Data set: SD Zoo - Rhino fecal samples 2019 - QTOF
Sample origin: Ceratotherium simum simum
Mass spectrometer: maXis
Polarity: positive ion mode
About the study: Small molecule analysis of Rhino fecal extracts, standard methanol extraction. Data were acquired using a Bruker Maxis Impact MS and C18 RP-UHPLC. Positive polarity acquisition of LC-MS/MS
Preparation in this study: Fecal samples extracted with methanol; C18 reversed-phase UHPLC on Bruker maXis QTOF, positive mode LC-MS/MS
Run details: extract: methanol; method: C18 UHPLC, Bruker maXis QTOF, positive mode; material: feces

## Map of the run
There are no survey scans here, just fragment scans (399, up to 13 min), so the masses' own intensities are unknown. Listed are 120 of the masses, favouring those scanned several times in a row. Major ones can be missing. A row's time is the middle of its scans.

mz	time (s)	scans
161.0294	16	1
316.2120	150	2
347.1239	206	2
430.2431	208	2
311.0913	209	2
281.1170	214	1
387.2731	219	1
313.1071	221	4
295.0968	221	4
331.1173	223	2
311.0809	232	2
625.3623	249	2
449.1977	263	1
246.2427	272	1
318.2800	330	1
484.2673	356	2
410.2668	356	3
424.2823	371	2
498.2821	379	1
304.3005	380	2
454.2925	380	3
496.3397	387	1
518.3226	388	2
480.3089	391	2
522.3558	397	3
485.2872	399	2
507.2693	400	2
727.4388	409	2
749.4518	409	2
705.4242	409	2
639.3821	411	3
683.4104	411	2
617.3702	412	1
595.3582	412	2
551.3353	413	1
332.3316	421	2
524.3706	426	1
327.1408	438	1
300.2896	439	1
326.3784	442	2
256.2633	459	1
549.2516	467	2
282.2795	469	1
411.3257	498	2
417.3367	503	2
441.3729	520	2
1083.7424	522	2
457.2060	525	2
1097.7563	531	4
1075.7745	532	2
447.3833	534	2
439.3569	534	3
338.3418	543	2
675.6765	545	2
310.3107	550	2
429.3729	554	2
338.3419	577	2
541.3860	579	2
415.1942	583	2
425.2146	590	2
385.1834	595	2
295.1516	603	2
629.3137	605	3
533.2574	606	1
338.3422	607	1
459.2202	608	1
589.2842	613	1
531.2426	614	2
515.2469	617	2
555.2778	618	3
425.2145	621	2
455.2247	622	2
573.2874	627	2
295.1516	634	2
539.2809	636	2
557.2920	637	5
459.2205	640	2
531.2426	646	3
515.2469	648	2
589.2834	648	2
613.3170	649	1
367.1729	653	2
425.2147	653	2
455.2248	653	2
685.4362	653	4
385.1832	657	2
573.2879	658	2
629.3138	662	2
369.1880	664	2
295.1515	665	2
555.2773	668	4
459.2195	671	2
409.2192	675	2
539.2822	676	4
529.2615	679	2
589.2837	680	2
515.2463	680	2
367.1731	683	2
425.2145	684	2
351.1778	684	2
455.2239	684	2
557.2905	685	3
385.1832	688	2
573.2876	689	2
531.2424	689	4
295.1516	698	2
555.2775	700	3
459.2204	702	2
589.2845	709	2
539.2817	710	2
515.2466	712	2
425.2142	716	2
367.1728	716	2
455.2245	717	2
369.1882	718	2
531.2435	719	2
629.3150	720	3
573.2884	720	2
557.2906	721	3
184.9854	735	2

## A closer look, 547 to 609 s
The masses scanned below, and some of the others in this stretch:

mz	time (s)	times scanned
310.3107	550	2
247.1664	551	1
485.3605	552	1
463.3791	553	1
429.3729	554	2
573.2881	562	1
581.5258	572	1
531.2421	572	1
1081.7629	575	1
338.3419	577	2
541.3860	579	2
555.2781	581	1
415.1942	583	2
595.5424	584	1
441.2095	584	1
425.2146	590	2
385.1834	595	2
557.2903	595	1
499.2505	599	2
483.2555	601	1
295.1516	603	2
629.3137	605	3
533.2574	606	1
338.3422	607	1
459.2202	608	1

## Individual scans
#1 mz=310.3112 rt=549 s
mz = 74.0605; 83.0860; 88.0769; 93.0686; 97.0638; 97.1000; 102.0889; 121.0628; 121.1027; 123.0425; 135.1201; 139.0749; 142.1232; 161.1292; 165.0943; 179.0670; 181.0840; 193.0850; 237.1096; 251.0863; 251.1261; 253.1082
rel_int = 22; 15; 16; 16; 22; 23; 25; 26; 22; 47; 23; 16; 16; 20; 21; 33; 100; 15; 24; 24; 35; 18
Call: Best ion formula, uncertain: C20H40NO+. A better scan would help confirm this. Some main peaks are unassigned, so the spectrum may be mixed.

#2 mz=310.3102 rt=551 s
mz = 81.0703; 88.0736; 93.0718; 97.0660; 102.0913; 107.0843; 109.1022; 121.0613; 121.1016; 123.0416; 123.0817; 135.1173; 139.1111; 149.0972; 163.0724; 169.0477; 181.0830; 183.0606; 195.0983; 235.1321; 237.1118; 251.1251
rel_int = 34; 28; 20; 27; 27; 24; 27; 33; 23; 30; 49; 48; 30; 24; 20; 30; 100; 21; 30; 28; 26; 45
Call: Best ion formula, uncertain: C20H40NO+. A better scan would help confirm this. Some main peaks are unassigned, so the spectrum may be mixed.

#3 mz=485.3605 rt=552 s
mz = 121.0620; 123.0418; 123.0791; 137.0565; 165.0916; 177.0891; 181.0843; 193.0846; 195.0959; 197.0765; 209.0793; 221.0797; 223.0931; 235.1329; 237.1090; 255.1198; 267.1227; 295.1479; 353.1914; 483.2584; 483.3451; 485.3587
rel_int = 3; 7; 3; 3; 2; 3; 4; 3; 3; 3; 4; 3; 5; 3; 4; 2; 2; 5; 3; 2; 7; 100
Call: Best ion formula, uncertain: C29H50NaO4+. Another ion of the same compound would help confirm this.

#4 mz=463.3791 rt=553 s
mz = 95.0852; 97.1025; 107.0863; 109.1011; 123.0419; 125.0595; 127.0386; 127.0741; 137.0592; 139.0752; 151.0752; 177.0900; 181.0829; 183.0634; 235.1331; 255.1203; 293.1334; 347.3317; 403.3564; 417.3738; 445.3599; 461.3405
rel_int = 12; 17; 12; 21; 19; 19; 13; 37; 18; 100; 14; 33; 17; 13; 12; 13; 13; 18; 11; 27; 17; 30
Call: Best ion formula, uncertain: C29H51O4+. A better scan would help confirm this.
Peak formulas, by exact mass: m/z 417.3738 C28H49O2+ (CH2O2 lost); m/z 403.3564 C27H47O2+ (C2H4O2 lost); m/z 347.3317 C24H43O+; m/z 151.0752 C9H11O2+; m/z 139.0752 C8H11O2+; m/z 127.0386 C6H7O3+; m/z 125.0595 C7H9O2+; m/z 109.1011 C8H13+; m/z 107.0863 C8H11+; m/z 95.0852 C7H11+
Chance of each structure for C29H50O4 [M+H]+: Alpha-Tocospiro A, CC(=O)C1(O)C(C)=C(C)C(=O)C12CCC(C)(CCCC(C)CCCC(C)CCCC(C)C)O2 (13%); CC(=O)C12OC(C)(CCCC(C)CCCC(C)CCCC(C)C)CCC1(O)C(=O)C(C)=C2C (4%); (3beta,22R,23R,24S)-3,22,23-Trihydroxystigmastan-6-one, CCC(C(C)C)C(O)C(O)C(C)C1CCC2C3CC(=O)C4CC(O)CCC4(C)C3CCC12C (3%); other (80%)

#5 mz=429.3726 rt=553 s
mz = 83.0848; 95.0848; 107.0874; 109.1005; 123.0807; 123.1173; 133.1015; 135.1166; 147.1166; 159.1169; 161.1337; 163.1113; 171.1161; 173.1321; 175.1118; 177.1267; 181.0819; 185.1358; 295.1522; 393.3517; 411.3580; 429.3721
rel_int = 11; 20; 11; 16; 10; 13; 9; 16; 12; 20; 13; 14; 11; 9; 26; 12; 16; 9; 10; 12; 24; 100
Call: Ion C29H49O2+, likely [M+H]+ of C29H48O2; structure open. Likely class: Steroids and steroid derivatives.
Peak formulas, by exact mass: m/z 429.3721 C29H49O2+ precursor; m/z 393.3517 C29H45+ (2 H2O lost); m/z 177.1267 C12H17O+; m/z 175.1118 C12H15O+; m/z 173.1321 C13H17+; m/z 171.1161 C13H15+; m/z 163.1113 C11H15O+; m/z 159.1169 C12H15+; m/z 147.1166 C11H15+; m/z 135.1166 C10H15+; m/z 133.1015 C10H13+; m/z 123.1173 C9H15+; m/z 123.0807 C8H11O+; m/z 109.1005 C8H13+; m/z 95.0848 C7H11+; m/z 83.0848 C6H11+
Chance of each structure for C29H48O2 [M+H]+: CCC(CCC(C)C1CCC2C3C(=O)C=C4CC(O)CCC4(C)C3CCC12C)C(C)C (23%); 6alpha-hydroxystigmast-4-en-3-one, CCC(CCC(C)C1CCC2C3CC(O)C4=CC(=O)CCC4(C)C3CCC12C)C(C)C (10%); CCC(CCC(C)C1CCC2C3C(C=O)=C4CC(O)CCC4(C)C3CCC12C)C(C)C (5%); other (62%)

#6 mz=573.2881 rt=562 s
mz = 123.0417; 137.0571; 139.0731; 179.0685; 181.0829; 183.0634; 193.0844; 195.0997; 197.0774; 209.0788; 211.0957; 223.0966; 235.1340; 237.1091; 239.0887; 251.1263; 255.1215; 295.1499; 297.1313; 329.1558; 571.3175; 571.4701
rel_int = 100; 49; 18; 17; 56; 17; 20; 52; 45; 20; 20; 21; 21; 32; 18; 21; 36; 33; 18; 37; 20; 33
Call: No formula scored well. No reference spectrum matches.

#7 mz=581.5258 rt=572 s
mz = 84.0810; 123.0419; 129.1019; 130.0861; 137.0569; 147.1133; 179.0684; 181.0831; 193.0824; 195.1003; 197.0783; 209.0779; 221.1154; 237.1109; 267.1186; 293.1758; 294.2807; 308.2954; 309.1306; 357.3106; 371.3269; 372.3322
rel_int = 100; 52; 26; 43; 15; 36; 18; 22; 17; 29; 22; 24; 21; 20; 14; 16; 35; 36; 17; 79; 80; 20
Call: Ion C35H69N2O4+, likely [M+H]+ of C35H68N2O4; structure open.

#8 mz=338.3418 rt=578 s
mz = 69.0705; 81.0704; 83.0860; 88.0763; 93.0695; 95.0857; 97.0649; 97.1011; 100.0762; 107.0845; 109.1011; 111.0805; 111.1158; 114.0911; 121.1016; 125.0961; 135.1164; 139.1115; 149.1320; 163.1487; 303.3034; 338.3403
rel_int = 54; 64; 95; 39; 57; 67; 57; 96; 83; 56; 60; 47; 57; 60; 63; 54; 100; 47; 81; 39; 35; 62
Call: Ion C22H44NO+, likely [M+H]+ of C22H43NO; structure open.
Peak formulas, by exact mass: m/z 338.3403 C22H44NO+ precursor; m/z 163.1487 C12H19+; m/z 149.1320 C11H17+; m/z 139.1115 C9H15O+; m/z 135.1164 C10H15+; m/z 125.0961 C8H13O+; m/z 121.1016 C9H13+; m/z 114.0911 C6H12NO+; m/z 111.0805 C7H11O+; m/z 109.1011 C8H13+; m/z 107.0845 C8H11+; m/z 100.0762 C5H10NO+; m/z 97.1011 C7H13+; m/z 97.0649 C6H9O+; m/z 95.0857 C7H11+; m/z 93.0695 C7H9+; m/z 88.0763 C4H10NO+; m/z 83.0860 C6H11+; m/z 81.0704 C6H9+; m/z 69.0705 C5H9+

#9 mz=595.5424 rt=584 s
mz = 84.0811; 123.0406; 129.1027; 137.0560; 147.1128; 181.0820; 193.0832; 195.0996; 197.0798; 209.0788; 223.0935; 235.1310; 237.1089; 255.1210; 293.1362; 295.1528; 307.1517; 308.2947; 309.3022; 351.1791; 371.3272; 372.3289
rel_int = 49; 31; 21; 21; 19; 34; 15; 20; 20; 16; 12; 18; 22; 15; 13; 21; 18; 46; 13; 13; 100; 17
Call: Best ion formula, uncertain: C36H71N2O4+. A better scan would help confirm this.
Peak formulas, by exact mass: m/z 371.3272 C21H43N2O3+; m/z 308.2947 C20H38NO+; m/z 147.1128 C6H15N2O2+; m/z 129.1027 C6H13N2O+; m/z 84.0811 C5H10N+
Chance of each structure for C36H70N2O4 [M+H]+: 6-(hexadecanoylamino)-2-(tetradecanoylamino)hexanoic acid, CCCCCCCCCCCCCCCC(=O)NCCCCC(NC(=O)CCCCCCCCCCCCC)C(=O)O (14%); 6-(dodecanoylamino)-2-(octadecanoylamino)hexanoic acid, CCCCCCCCCCCCCCCCCC(=O)NC(CCCCNC(=O)CCCCCCCCCCC)C(=O)O (12%); 2-(hexadecanoylamino)-6-(tetradecanoylamino)hexanoic acid, CCCCCCCCCCCCCCCC(=O)NC(CCCCNC(=O)CCCCCCCCCCCCC)C(=O)O (12%); other (62%)

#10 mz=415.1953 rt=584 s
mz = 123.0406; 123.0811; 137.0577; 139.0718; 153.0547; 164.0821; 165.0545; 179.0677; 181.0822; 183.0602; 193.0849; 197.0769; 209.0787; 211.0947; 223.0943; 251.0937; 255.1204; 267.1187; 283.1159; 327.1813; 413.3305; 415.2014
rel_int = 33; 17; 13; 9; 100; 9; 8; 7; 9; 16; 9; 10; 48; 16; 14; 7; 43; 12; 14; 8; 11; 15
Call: Best ion formula, uncertain: C20H31O9+. A better scan would help confirm this.

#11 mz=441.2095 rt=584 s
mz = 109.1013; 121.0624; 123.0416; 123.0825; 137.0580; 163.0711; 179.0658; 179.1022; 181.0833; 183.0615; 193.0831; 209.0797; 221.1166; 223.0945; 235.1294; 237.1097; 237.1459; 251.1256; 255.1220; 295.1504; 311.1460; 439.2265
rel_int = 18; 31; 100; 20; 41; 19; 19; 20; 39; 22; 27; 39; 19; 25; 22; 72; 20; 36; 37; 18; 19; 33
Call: Ion C20H34NaO9+, likely [M+Na]+ of C20H34O9; structure open. A better scan would help confirm this.
Peak formulas, by exact mass: m/z 311.1460 C14H24NaO6+; m/z 251.1256 C12H20NaO4+; m/z 237.1459 C12H22NaO3+; m/z 221.1166 C13H17O3+; m/z 109.1013 C8H13+

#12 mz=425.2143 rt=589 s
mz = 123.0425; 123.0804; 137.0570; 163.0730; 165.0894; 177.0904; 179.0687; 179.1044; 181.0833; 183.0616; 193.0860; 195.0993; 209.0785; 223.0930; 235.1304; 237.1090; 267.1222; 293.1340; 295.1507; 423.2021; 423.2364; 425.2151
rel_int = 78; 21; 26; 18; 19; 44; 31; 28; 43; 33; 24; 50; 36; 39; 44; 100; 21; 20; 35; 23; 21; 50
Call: Ion C20H34NaO8+, likely [M+Na]+ of C20H34O8; structure open.
Peak formulas, by exact mass: m/z 425.2151 C20H34NaO8+ precursor; m/z 179.1044 C9H16NaO2+; m/z 165.0894 C8H14NaO2+; m/z 163.0730 C8H12NaO2+; m/z 123.0804 C8H11O+

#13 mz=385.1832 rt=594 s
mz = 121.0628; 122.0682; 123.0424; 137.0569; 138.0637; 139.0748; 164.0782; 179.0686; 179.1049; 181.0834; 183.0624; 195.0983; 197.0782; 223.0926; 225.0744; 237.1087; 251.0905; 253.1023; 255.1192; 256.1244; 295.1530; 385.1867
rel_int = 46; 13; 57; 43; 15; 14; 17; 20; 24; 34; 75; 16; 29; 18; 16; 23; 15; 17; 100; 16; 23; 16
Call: Best ion formula, uncertain: C17H30NaO8+.
Peak formulas, by exact mass: m/z 385.1867 C17H30NaO8+ precursor; m/z 179.1049 C9H16NaO2+; m/z 139.0748 C8H11O2+

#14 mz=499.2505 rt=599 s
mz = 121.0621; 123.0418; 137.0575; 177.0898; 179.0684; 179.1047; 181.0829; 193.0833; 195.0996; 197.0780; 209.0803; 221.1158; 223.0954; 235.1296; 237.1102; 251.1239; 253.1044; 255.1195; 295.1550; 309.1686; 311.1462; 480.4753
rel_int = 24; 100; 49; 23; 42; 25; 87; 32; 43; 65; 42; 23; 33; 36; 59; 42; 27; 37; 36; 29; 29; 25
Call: Candidate ion formulas, none certain: C23H40NaO10+ 0.14. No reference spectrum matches.

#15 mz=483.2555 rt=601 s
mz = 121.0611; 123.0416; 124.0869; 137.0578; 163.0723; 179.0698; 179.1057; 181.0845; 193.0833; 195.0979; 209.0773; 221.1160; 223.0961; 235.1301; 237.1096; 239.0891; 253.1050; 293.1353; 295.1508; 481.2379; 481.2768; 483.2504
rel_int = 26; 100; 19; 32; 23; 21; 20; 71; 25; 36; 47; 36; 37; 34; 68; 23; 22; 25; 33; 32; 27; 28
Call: Best ion formula, uncertain: C23H40NaO9+. A better scan would help confirm this.
Peak formulas, by exact mass: m/z 293.1353 C14H22NaO5+; m/z 253.1050 C11H18NaO5+; m/z 239.0891 C10H16NaO5+; m/z 179.1057 C11H15O2+; m/z 163.0723 C8H12NaO2+

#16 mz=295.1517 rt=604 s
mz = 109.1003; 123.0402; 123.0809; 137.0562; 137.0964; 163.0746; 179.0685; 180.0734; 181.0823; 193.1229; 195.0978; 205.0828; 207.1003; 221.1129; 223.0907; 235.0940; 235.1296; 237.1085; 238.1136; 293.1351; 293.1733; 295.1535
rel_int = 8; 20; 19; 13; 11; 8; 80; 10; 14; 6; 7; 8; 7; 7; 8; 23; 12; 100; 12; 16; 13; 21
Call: By mass alone: 137.0964 C9H13O+, 123.0809 C8H11O+. No formula scored well. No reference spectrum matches.

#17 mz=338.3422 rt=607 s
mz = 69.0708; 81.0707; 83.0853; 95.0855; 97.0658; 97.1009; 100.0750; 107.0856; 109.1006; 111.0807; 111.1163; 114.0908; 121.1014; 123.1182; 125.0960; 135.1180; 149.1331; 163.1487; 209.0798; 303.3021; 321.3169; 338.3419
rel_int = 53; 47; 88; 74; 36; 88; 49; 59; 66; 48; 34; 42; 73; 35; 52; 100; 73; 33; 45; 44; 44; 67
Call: Composition C22H44NO+; not identified further.
Peak formulas, by exact mass: m/z 338.3419 C22H44NO+ precursor; m/z 163.1487 C12H19+; m/z 149.1331 C11H17+; m/z 125.0960 C8H13O+; m/z 121.1014 C9H13+; m/z 114.0908 C6H12NO+; m/z 111.1163 C8H15+; m/z 111.0807 C7H11O+; m/z 109.1006 C8H13+; m/z 107.0856 C8H11+; m/z 100.0750 C5H10NO+; m/z 97.1009 C7H13+; m/z 95.0855 C7H11+; m/z 83.0853 C6H11+; m/z 81.0707 C6H9+; m/z 69.0708 C5H9+

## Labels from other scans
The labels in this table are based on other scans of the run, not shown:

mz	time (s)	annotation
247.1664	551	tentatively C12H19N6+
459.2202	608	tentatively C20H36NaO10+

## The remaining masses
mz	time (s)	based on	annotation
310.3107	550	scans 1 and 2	tentatively C20H40NO+ (the spectrum may be mixed)
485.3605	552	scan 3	tentatively C29H50NaO4+
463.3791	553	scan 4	tentatively C29H51O4+
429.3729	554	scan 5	probably C29H48O2 [M+H]+
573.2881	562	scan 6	unlabelled
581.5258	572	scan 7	probably C35H68N2O4 [M+H]+
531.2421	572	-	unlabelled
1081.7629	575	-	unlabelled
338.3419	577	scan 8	probably C22H43NO [M+H]+
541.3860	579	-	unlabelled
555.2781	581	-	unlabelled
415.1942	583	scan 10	tentatively C20H31O9+
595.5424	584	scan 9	tentatively C36H71N2O4+
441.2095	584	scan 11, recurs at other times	probably C20H34O9 [M+Na]+ (perhaps background, or a peak's tail)
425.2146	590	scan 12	probably C20H34O8 [M+Na]+
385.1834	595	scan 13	tentatively C17H30NaO8+
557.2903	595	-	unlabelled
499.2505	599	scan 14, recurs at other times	unlabelled (perhaps background, or a peak's tail)
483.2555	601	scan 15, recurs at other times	tentatively C23H40NaO9+ (perhaps background, or a peak's tail)
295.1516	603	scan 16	unlabelled
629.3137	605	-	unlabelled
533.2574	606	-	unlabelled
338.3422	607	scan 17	C22H44NO+